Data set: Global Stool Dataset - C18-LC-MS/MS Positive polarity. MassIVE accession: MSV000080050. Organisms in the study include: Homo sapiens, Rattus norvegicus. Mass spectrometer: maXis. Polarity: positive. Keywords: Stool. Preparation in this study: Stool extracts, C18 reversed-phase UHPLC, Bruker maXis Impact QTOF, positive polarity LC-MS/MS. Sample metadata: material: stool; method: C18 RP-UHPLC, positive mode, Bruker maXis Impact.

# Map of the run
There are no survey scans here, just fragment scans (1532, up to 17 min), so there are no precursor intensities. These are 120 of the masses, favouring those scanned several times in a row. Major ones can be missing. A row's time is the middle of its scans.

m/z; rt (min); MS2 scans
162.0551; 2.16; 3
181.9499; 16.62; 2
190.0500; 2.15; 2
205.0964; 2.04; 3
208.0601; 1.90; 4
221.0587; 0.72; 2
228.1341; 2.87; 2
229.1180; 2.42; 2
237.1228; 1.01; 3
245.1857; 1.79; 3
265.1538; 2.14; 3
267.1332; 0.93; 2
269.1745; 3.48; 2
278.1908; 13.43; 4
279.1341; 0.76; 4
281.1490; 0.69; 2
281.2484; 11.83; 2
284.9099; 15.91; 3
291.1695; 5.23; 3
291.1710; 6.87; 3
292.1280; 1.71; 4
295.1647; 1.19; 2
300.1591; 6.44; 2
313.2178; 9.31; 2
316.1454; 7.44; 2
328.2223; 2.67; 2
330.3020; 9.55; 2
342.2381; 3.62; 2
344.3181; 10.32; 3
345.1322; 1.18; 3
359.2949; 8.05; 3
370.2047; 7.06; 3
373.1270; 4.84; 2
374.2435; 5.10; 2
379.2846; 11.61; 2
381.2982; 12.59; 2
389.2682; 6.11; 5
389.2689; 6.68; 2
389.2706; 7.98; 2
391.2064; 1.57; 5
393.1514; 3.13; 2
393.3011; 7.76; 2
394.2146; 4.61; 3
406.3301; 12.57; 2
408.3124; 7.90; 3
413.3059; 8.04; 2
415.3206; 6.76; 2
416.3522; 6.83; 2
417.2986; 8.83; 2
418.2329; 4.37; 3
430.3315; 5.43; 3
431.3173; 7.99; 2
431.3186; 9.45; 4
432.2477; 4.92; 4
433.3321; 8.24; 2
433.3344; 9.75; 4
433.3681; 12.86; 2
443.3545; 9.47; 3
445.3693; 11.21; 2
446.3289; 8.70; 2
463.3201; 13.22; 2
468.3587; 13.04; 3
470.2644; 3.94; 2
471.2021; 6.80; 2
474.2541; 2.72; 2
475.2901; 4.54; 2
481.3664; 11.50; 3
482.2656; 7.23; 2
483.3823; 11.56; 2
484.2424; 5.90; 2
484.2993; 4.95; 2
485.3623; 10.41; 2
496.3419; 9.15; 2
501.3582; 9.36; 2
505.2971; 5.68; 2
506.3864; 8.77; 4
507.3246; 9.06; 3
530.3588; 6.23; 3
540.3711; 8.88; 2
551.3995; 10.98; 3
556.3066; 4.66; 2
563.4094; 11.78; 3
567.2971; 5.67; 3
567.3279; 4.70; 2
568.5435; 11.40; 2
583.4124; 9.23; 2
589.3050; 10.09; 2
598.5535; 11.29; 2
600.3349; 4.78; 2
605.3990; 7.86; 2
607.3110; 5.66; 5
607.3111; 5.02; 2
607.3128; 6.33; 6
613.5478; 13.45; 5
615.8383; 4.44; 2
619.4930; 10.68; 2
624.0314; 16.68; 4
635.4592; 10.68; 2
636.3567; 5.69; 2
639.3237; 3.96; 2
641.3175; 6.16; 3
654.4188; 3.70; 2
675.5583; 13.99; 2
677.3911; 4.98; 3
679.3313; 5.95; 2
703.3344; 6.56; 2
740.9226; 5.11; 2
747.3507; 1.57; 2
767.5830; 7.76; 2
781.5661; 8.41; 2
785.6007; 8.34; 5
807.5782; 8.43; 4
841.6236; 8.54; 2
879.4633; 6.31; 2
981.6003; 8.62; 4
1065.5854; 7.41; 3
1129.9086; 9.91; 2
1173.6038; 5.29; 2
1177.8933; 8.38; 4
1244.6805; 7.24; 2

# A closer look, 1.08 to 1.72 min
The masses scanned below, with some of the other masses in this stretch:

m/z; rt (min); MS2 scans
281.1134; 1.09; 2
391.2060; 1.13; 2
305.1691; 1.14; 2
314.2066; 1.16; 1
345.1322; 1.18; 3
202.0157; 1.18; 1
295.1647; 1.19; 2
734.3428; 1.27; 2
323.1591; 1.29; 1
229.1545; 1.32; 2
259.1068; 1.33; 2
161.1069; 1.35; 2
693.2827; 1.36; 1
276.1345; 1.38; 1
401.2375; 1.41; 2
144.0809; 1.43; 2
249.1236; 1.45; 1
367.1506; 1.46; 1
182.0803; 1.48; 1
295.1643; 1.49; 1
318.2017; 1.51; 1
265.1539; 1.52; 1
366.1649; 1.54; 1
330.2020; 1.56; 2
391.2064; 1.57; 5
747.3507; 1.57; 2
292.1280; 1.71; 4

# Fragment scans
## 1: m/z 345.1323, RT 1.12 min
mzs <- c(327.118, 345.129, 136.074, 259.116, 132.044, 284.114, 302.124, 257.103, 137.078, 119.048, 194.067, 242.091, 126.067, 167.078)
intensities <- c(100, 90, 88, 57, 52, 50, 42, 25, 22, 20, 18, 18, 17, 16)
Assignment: Precursor loses H2O to 327.118, HNCO to 302.124. No formula scored well. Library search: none.

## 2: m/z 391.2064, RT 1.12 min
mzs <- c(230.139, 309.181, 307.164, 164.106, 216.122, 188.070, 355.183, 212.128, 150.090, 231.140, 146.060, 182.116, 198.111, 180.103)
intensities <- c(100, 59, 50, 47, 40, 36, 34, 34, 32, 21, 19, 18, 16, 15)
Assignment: C17H31N2O8+; most likely C17H30N2O8 as [M+H]+. No structure assigned. Confidence 0.91. Class: Carboxylic acids and derivatives.
Peak formulas, by exact mass:
- 355.183 = C17H27N2O6+ loss of 2 H2O
- 309.181 = C16H25N2O4+
- 307.164 = C16H23N2O4+
- 230.139 = C11H20NO4+
- 216.122 = C10H18NO4+
- 212.128 = C11H18NO3+
- 198.111 = C10H16NO3+
- 188.070 = C11H10NO2+
- 182.116 = C10H16NO2+
- 180.103 = C10H14NO2+
- 164.106 = C10H14NO+
- 150.090 = C9H12NO+
- 146.060 = C9H8NO+
Structure candidates for C17H30N2O8 [M+H]+, most likely first:
- CC(C)CC(NCC(=O)C(O)C(O)C(O)CO)C(=O)N1CCCC1C(=O)O (in silico), p=0.12
- CCC(C)C(NCC(=O)C(O)C(O)C(O)CO)C(=O)N1CCCC1C(=O)O (in silico), p=0.04
- other, p=0.84

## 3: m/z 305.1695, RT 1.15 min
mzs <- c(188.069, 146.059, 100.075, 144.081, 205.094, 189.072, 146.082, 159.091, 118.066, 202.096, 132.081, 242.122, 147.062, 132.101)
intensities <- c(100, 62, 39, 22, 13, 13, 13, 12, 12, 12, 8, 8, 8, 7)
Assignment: No formula scored well. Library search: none.

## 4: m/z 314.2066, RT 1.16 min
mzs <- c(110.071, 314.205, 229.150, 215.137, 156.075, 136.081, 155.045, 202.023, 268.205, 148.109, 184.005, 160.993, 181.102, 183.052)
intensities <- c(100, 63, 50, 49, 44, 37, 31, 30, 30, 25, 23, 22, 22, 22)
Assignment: Tentative composition C15H28N3O4+. A better scan would help confirm this. Much of the strong signal is not assigned to this ion.

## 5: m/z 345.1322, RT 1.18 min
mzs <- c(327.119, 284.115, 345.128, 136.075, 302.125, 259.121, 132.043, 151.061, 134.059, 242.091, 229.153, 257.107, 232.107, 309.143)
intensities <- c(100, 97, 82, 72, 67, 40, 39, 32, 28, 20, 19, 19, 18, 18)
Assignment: Precursor loses H2O to 327.119, HNCO to 302.125. Formula candidates: C14H21N2O8+, score 0.27. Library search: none.

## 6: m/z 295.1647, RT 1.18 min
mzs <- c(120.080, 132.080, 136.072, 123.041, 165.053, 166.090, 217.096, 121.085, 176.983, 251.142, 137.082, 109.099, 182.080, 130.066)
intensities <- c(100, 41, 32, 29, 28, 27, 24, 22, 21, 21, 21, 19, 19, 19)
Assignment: Tentative composition C15H23N2O4+. A better scan would help confirm this. Confidence 0.73.
Peak formulas, by exact mass:
- 251.142 = C13H19N2O3+ loss of C2H4O
- 217.096 = C12H13N2O2+
- 182.080 = C9H12NO3+
- 165.053 = C9H9O3+
- 137.082 = C5H13O4+
- 132.080 = C9H10N+
- 130.066 = C9H8N+
- 123.041 = C2H7N2O4+
- 120.080 = C8H10N+
- 109.099 = C8H13+

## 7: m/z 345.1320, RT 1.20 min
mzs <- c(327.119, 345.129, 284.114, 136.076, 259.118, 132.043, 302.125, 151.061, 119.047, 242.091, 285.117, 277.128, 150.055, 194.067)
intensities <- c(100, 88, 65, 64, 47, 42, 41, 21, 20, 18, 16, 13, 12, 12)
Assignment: Precursor loses H2O to 327.119, HNCO to 302.125. Formula candidates: C14H21N2O8+, score 0.33. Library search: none.

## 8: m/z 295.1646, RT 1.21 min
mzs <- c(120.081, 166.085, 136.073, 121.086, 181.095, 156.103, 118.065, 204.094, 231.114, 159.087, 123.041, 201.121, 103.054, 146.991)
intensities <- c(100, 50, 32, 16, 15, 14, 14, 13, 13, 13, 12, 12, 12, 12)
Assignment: Tentative composition C15H23N2O4+. A better scan would help confirm this. Confidence 0.70.
Peak formulas, by exact mass:
- 231.114 = C13H15N2O2+
- 201.121 = C9H17N2O3+ loss of C6H6O
- 181.095 = C9H13N2O2+
- 166.085 = C9H12NO2+
- 156.103 = C8H14NO2+
- 123.041 = C2H7N2O4+
- 120.081 = C8H10N+
- 118.065 = C8H8N+
- 103.054 = C8H7+

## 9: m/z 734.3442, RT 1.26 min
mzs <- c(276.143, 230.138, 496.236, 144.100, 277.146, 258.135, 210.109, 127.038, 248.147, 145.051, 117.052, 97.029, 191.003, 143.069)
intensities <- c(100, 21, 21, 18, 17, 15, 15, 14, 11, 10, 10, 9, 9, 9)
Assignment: No formula scored well. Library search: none.

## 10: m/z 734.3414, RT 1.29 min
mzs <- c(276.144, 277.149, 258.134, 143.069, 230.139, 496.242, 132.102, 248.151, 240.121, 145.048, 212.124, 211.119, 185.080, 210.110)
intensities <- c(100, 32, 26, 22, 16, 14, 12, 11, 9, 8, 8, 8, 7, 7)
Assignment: Formula candidates: C37H52NO14+, score 0.14. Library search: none.

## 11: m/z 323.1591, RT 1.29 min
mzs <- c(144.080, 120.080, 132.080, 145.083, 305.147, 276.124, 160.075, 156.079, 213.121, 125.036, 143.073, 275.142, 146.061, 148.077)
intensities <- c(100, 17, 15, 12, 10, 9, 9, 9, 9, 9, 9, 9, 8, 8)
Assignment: Tentative composition C16H23N2O5+. A better scan would help confirm this. Confidence 0.53.
Peak formulas, by exact mass:
- 305.147 = C16H21N2O4+ loss of H2O
- 276.124 = C15H18NO4+ loss of CH5NO
- 275.142 = C15H19N2O3+ loss of CH4O2
- 160.075 = C10H10NO+
- 148.077 = C9H10NO+
- 146.061 = C9H8NO+
- 144.080 = C10H10N+
- 132.080 = C9H10N+
- 125.036 = C5H5N2O2+
- 120.080 = C8H10N+

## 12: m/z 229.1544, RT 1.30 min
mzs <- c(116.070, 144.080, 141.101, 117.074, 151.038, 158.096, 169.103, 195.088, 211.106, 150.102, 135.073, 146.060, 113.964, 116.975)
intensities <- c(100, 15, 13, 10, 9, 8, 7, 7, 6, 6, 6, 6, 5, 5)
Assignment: C11H21N2O3+; most likely C11H20N2O3 as [M+H]+. No structure assigned. A better scan would help confirm this. Confidence 0.76.
Peak formulas, by exact mass:
- 158.096 = C11H12N+
- 144.080 = C10H10N+
- 141.101 = C7H13N2O+ loss of C4H8O2
- 116.070 = C5H10NO2+

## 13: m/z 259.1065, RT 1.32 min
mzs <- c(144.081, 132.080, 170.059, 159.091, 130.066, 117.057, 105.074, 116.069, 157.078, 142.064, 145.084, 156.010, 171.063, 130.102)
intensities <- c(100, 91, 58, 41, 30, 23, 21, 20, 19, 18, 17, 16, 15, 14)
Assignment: By mass alone: 116.069 C5H10NO2+. Formula candidates: C14H15N2O3+, score 0.14. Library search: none.

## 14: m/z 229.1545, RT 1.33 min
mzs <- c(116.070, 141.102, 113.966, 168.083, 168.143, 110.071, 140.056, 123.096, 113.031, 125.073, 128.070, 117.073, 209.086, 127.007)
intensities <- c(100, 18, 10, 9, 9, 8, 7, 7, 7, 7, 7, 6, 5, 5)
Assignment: Tentative composition C11H21N2O3+. Confidence 0.52.
Peak formulas, by exact mass:
- 141.102 = C7H13N2O+ loss of C4H8O2
- 128.070 = C6H10NO2+
- 116.070 = C5H10NO2+

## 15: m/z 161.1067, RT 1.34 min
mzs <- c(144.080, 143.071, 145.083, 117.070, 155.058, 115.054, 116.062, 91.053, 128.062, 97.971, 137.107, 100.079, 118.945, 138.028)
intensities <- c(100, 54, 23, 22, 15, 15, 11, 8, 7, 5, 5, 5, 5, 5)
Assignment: [M+H]+ of C10H12N2, probably Tryptamine, NCCc1c[nH]c2ccccc12. Confidence 0.78. Class: Indoles and derivatives. A better scan would help confirm this.
Peak formulas, by exact mass:
- 144.080 = C10H10N+ loss of NH3
- 117.070 = C9H9+ loss of CH4N2
- 115.054 = C9H7+ loss of CH6N2
- 91.053 = C7H7+ loss of C3H6N2
Structure candidates for C10H12N2 [M+H]+, most likely first:
- Tryptamine, NCCc1c[nH]c2ccccc12, p=0.78
- other, p=0.22

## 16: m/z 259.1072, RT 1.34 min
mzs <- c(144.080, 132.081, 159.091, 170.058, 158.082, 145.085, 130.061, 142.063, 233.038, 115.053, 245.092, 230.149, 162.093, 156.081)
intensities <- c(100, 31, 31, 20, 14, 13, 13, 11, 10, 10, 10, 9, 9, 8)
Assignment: Tentative composition C14H15N2O3+. Another ion of the same compound would help confirm this. Confidence 0.59.
Peak formulas, by exact mass:
- 245.092 = C13H13N2O3+ loss of CH2
- 159.091 = C10H11N2+
- 156.081 = C11H10N+
- 144.080 = C10H10N+
- 142.063 = C10H8N+
- 132.081 = C9H10N+
- 115.053 = C9H7+

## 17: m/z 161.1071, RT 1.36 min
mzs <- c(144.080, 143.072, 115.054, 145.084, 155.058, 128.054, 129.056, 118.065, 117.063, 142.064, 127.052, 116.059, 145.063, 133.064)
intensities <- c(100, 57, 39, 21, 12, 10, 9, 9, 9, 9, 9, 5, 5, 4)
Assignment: [M+H]+ of C10H12N2, probably Tryptamine, NCCc1c[nH]c2ccccc12. Confidence 0.79. Class: Indoles and derivatives.
Peak formulas, by exact mass:
- 144.080 = C10H10N+ loss of NH3
- 118.065 = C8H8N+ loss of C2H5N
- 115.054 = C9H7+ loss of CH6N2
Structure candidates for C10H12N2 [M+H]+, most likely first:
- Tryptamine, NCCc1c[nH]c2ccccc12, p=0.79
- other, p=0.21

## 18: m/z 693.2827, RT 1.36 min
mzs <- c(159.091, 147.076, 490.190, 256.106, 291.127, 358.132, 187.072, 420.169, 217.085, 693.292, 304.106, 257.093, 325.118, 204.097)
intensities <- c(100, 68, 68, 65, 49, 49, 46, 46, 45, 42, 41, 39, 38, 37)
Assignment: Formula candidates: C40H41N2O9+, score 0.11. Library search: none.

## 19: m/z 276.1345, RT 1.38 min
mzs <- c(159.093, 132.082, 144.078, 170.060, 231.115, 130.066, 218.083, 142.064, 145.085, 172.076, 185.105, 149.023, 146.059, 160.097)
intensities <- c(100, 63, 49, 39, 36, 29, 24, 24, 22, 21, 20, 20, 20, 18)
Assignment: [M+H]+ of C14H17N3O3; a weak lead is tryptophylalanine, CC(NC(=O)C(N)Cc1c[nH]c2ccccc12)C(=O)O or something close to it. Confidence 0.50. Class: Carboxylic acids and derivatives.
Peak formulas, by exact mass:
- 231.115 = C13H15N2O2+ loss of CH3NO
- 218.083 = C12H12NO3+ loss of C2H6N2
- 172.076 = C11H10NO+
- 170.060 = C11H8NO+
- 159.093 = C10H11N2+
- 149.023 = C8H5O3+
- 146.059 = C9H8NO+
- 142.064 = C10H8N+
- 132.082 = C9H10N+
- 130.066 = C9H8N+
Structure candidates for C14H17N3O3 [M+H]+, most likely first:
- tryptophylalanine, CC(NC(=O)C(N)Cc1c[nH]c2ccccc12)C(=O)O, p=0.40
- Alanyl-tryptophan, CC(N)C(=O)NC(Cc1c[nH]c2ccccc12)C(=O)O, p=0.16
- other, p=0.44

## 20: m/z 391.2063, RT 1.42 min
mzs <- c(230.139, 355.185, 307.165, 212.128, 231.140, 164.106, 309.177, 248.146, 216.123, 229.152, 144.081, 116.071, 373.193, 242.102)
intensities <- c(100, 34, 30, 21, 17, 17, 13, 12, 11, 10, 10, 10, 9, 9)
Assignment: C17H31N2O8+; most likely C17H30N2O8 as [M+H]+. No structure assigned. Confidence 0.91. Class: Carboxylic acids and derivatives.
Peak formulas, by exact mass:
- 373.193 = C17H29N2O7+ loss of H2O
- 355.185 = C17H27N2O6+ loss of 2 H2O
- 307.165 = C16H23N2O4+
- 242.102 = C11H16NO5+
- 230.139 = C11H20NO4+
- 216.123 = C10H18NO4+
- 212.128 = C11H18NO3+
- 164.106 = C10H14NO+
- 144.081 = C10H10N+
- 116.071 = C5H10NO2+
Structure candidates for C17H30N2O8 [M+H]+, most likely first:
- CC(C)CC(NCC(=O)C(O)C(O)C(O)CO)C(=O)N1CCCC1C(=O)O (in silico), p=0.17
- CCC(C)C(NCC(=O)C(O)C(O)C(O)CO)C(=O)N1CCCC1C(=O)O (in silico), p=0.03
- other, p=0.80

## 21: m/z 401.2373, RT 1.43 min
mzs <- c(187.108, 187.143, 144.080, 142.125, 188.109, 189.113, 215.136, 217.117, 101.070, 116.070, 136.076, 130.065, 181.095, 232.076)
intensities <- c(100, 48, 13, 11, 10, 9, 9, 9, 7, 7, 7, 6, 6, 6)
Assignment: By mass alone: 142.125 C8H16NO+, 116.070 C5H10NO2+, 101.070 C4H9N2O+. No formula scored well. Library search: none.

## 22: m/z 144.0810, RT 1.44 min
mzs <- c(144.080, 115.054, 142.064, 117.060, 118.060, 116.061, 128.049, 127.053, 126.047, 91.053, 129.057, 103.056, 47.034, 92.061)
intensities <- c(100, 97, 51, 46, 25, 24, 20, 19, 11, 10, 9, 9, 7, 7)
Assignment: Elutes with scan 15, and together they fit one molecule, C10H12N2, as [M+H]+ there and [M+H-NH3]+ here. The ion is then C10H10N+.
Peak formulas, by exact mass:
- 144.080 = precursor
- 128.049 = C9H6N+ loss of CH4
- 127.053 = C10H7+ loss of NH3
- 115.054 = C9H7+ loss of CH3N
- 103.056 = C8H7+ loss of C2H3N
- 91.053 = C7H7+ loss of C3H3N

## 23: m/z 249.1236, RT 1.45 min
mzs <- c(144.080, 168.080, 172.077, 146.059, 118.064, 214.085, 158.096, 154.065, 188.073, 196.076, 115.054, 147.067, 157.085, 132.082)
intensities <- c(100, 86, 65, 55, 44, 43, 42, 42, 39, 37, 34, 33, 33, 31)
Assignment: Tentative composition C13H17N2O3+. A better scan would help confirm this. Confidence 0.72.
Peak formulas, by exact mass:
- 214.085 = C13H12NO2+ loss of H2O + NH3
- 196.076 = C13H10NO+ loss of 2 H2O + NH3
- 188.073 = C11H10NO2+ loss of C2H7NO
- 172.077 = C11H10NO+ loss of C2H7NO2
- 168.080 = C12H10N+
- 158.096 = C11H12N+ loss of C2H5NO3
- 157.085 = C8H13O3+ loss of C5H4N2
- 154.065 = C11H8N+
- 146.059 = C9H8NO+
- 144.080 = C10H10N+
- 132.082 = C9H10N+
- 118.064 = C8H8N+
- 115.054 = C9H7+

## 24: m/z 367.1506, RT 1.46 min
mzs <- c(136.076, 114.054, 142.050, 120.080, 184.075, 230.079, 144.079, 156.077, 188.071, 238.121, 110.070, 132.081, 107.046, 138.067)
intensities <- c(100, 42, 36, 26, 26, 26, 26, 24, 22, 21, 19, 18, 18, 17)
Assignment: [M+H]+ of C17H22N2O7; a weak lead is 1-beta-D-Glucopyranosyl-L-tryptophan, NC(Cc1cn(C2OC(CO)C(O)C(O)C2O)c2ccccc12)C(=O)O or something close to it. A better scan would help confirm this. Confidence 0.53.
Peak formulas, by exact mass:
- 188.071 = C11H10NO2+
- 142.050 = C6H8NO3+
- 136.076 = C8H10NO+
- 132.081 = C9H10N+
- 120.080 = C8H10N+
- 114.054 = C5H8NO2+
- 107.046 = C2H7N2O3+
Structure candidates for C17H22N2O7 [M+H]+, most likely first:
- 1-beta-D-Glucopyranosyl-L-tryptophan, NC(Cc1cn(C2OC(CO)C(O)C(O)C2O)c2ccccc12)C(=O)O, p=0.30
- other, p=0.70

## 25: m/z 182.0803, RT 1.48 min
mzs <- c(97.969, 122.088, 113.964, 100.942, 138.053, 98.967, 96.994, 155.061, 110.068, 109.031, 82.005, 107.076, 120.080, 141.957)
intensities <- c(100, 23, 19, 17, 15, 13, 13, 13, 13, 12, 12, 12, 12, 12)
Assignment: Tentative composition C9H12NO3+. A better scan would help confirm this. Much of the strong signal is not assigned to this ion.

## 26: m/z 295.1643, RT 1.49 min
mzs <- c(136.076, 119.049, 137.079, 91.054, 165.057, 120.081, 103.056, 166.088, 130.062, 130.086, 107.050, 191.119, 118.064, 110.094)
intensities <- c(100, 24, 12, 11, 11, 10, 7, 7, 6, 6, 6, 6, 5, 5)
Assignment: [M+H]+ of C15H22N2O4; a weak lead is H-Leu-Tyr-OH, CC(C)CC(N)C(=O)NC(Cc1ccc(O)cc1)C(=O)O or something close to it. Confidence 0.60. Class: Carboxylic acids and derivatives.
Peak formulas, by exact mass:
- 191.119 = C11H15N2O+
- 166.088 = C9H12NO2+
- 136.076 = C8H10NO+
- 130.086 = C6H12NO2+
- 120.081 = C8H10N+
- 119.049 = C8H7O+
- 118.064 = C8H8N+
- 107.050 = C7H7O+
- 103.056 = C8H7+
- 91.054 = C7H7+
Structure candidates for C15H22N2O4 [M+H]+, most likely first:
- H-Leu-Tyr-OH, CC(C)CC(N)C(=O)NC(Cc1ccc(O)cc1)C(=O)O, p=0.08
- H-Tyr-Ile-OH, CCC(C)C(NC(=O)C(N)Cc1ccc(O)cc1)C(=O)O, p=0.06
- H-Tyr-Leu-OH, CC(C)CC(NC(=O)C(N)Cc1ccc(O)cc1)C(=O)O, p=0.04
- other, p=0.82

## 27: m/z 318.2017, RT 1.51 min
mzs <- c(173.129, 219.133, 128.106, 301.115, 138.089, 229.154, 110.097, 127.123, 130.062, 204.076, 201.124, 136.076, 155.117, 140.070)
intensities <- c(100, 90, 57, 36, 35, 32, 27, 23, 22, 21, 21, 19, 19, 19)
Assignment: By mass alone: 127.123 C7H15N2+. Formula candidates: C14H28N3O5+, score 0.11. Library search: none.

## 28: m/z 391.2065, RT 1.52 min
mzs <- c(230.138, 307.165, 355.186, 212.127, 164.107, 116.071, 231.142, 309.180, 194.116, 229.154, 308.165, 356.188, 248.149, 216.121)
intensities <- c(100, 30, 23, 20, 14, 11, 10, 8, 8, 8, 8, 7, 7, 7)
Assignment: C17H31N2O8+; most likely C17H30N2O8 as [M+H]+. No structure assigned. Confidence 0.91. Class: Carboxylic acids and derivatives.
Peak formulas, by exact mass:
- 355.186 = C17H27N2O6+ loss of 2 H2O
- 309.180 = C16H25N2O4+
- 307.165 = C16H23N2O4+
- 248.149 = C11H22NO5+
- 230.138 = C11H20NO4+
- 229.154 = C11H21N2O3+
- 216.121 = C10H18NO4+
- 212.127 = C11H18NO3+
- 194.116 = C11H16NO2+
- 164.107 = C10H14NO+
- 116.071 = C5H10NO2+
Structure candidates for C17H30N2O8 [M+H]+, most likely first:
- CC(C)CC(NCC(=O)C(O)C(O)C(O)CO)C(=O)N1CCCC1C(=O)O (in silico), p=0.17
- CCC(C)C(NCC(=O)C(O)C(O)C(O)CO)C(=O)N1CCCC1C(=O)O (in silico), p=0.03
- other, p=0.80

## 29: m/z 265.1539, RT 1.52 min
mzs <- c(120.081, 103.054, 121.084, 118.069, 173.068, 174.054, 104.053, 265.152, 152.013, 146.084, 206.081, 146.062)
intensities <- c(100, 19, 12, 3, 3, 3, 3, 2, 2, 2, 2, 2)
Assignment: [M+H]+ of C14H20N2O3; a weak lead is Phenylalanylvaline, CC(C)C(NC(=O)C(N)Cc1ccccc1)C(=O)O or something close to it. Confidence 0.64. Class: Carboxylic acids and derivatives.
Peak formulas, by exact mass:
- 120.081 = C8H10N+
- 103.054 = C8H7+

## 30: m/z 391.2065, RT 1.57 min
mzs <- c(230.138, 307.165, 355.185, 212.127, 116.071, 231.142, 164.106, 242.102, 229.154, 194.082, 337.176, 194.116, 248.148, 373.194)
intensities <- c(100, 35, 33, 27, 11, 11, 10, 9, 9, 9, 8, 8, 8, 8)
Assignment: C17H31N2O8+; most likely C17H30N2O8 as [M+H]+. No structure assigned. Confidence 0.91. Class: Carboxylic acids and derivatives.
Peak formulas, by exact mass:
- 373.194 = C17H29N2O7+ loss of H2O
- 355.185 = C17H27N2O6+ loss of 2 H2O
- 337.176 = C17H25N2O5+ loss of 3 H2O
- 307.165 = C16H23N2O4+
- 248.148 = C11H22NO5+
- 242.102 = C11H16NO5+
- 230.138 = C11H20NO4+
- 229.154 = C11H21N2O3+
- 212.127 = C11H18NO3+
- 194.116 = C11H16NO2+
- 194.082 = C10H12NO3+
- 164.106 = C10H14NO+
- 116.071 = C5H10NO2+
Structure candidates for C17H30N2O8 [M+H]+, most likely first:
- CC(C)CC(NCC(=O)C(O)C(O)C(O)CO)C(=O)N1CCCC1C(=O)O (in silico), p=0.17
- CCC(C)C(NCC(=O)C(O)C(O)C(O)CO)C(=O)N1CCCC1C(=O)O (in silico), p=0.03
- other, p=0.80

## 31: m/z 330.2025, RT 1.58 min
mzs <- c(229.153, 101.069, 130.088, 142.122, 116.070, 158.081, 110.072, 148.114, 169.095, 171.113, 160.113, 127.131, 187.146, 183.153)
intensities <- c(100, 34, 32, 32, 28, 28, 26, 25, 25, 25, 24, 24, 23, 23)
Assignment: By mass alone: 116.070 C5H10NO2+, 101.069 C4H9N2O+. Formula candidates: C15H28N3O5+, score 0.14. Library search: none.

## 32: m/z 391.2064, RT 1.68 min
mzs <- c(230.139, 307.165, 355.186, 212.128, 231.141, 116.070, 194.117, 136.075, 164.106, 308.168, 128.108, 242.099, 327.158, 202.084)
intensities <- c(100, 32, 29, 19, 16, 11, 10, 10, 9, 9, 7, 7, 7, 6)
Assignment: C17H31N2O8+; most likely C17H30N2O8 as [M+H]+. No structure assigned. Confidence 0.91. Class: Carboxylic acids and derivatives.
Peak formulas, by exact mass:
- 355.186 = C17H27N2O6+ loss of 2 H2O
- 327.158 = C15H23N2O6+
- 307.165 = C16H23N2O4+
- 230.139 = C11H20NO4+
- 212.128 = C11H18NO3+
- 194.117 = C11H16NO2+
- 164.106 = C10H14NO+
- 136.075 = C8H10NO+
- 128.108 = C7H14NO+
- 116.070 = C5H10NO2+
Structure candidates for C17H30N2O8 [M+H]+, most likely first:
- CC(C)CC(NCC(=O)C(O)C(O)C(O)CO)C(=O)N1CCCC1C(=O)O (in silico), p=0.17
- CCC(C)C(NCC(=O)C(O)C(O)C(O)CO)C(=O)N1CCCC1C(=O)O (in silico), p=0.03
- other, p=0.80

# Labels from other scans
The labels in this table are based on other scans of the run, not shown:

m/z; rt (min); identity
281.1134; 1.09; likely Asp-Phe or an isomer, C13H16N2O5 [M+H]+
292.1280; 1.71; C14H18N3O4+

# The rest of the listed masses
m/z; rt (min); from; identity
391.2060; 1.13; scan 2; probably C17H30N2O8 [M+H]+
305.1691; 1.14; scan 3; unknown
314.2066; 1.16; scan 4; tentatively C15H28N3O4+ (the spectrum may be mixed)
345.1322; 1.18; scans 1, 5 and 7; unknown
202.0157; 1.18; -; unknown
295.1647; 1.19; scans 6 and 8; tentatively C15H23N2O4+
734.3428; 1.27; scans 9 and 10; unknown
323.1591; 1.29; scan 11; tentatively C16H23N2O5+
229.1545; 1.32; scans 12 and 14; probably C11H20N2O3 [M+H]+
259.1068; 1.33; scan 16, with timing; probably [M+H-NH3]+ of the molecule that gives 276.1345 (tentatively tryptophylalanine or an isomer)
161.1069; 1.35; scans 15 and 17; likely Tryptamine, C10H12N2 [M+H]+
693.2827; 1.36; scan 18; unknown
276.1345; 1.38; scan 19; tentatively tryptophylalanine or an isomer, C14H17N3O3 [M+H]+
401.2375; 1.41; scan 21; unknown
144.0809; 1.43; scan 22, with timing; probably [M+H-NH3]+ of the molecule that gives 161.1069 (likely Tryptamine)
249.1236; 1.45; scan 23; tentatively C13H17N2O3+
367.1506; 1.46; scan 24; tentatively 1-beta-D-Glucopyranosyl-L-tryptophan or an isomer, C17H22N2O7 [M+H]+
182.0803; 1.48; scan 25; tentatively C9H12NO3+ (the spectrum may be mixed)
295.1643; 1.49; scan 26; tentatively H-Leu-Tyr-OH or an isomer, C15H22N2O4 [M+H]+
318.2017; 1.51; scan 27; unknown
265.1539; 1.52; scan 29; tentatively Phenylalanylvaline or an isomer, C14H20N2O3 [M+H]+
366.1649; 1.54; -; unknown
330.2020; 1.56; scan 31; unknown
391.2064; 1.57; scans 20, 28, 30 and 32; probably C17H30N2O8 [M+H]+
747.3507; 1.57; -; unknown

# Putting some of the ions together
- At 1.35 min, 2 masses probably come from one molecule, likely Tryptamine (C10H12N2): 161.1069 [M+H]+ and 144.0809 [M+H-NH3]+.
- At 1.38 min, 2 masses probably come from one molecule, tentatively tryptophylalanine or an isomer (C14H17N3O3): 276.1345 [M+H]+ and 259.1068 [M+H-NH3]+.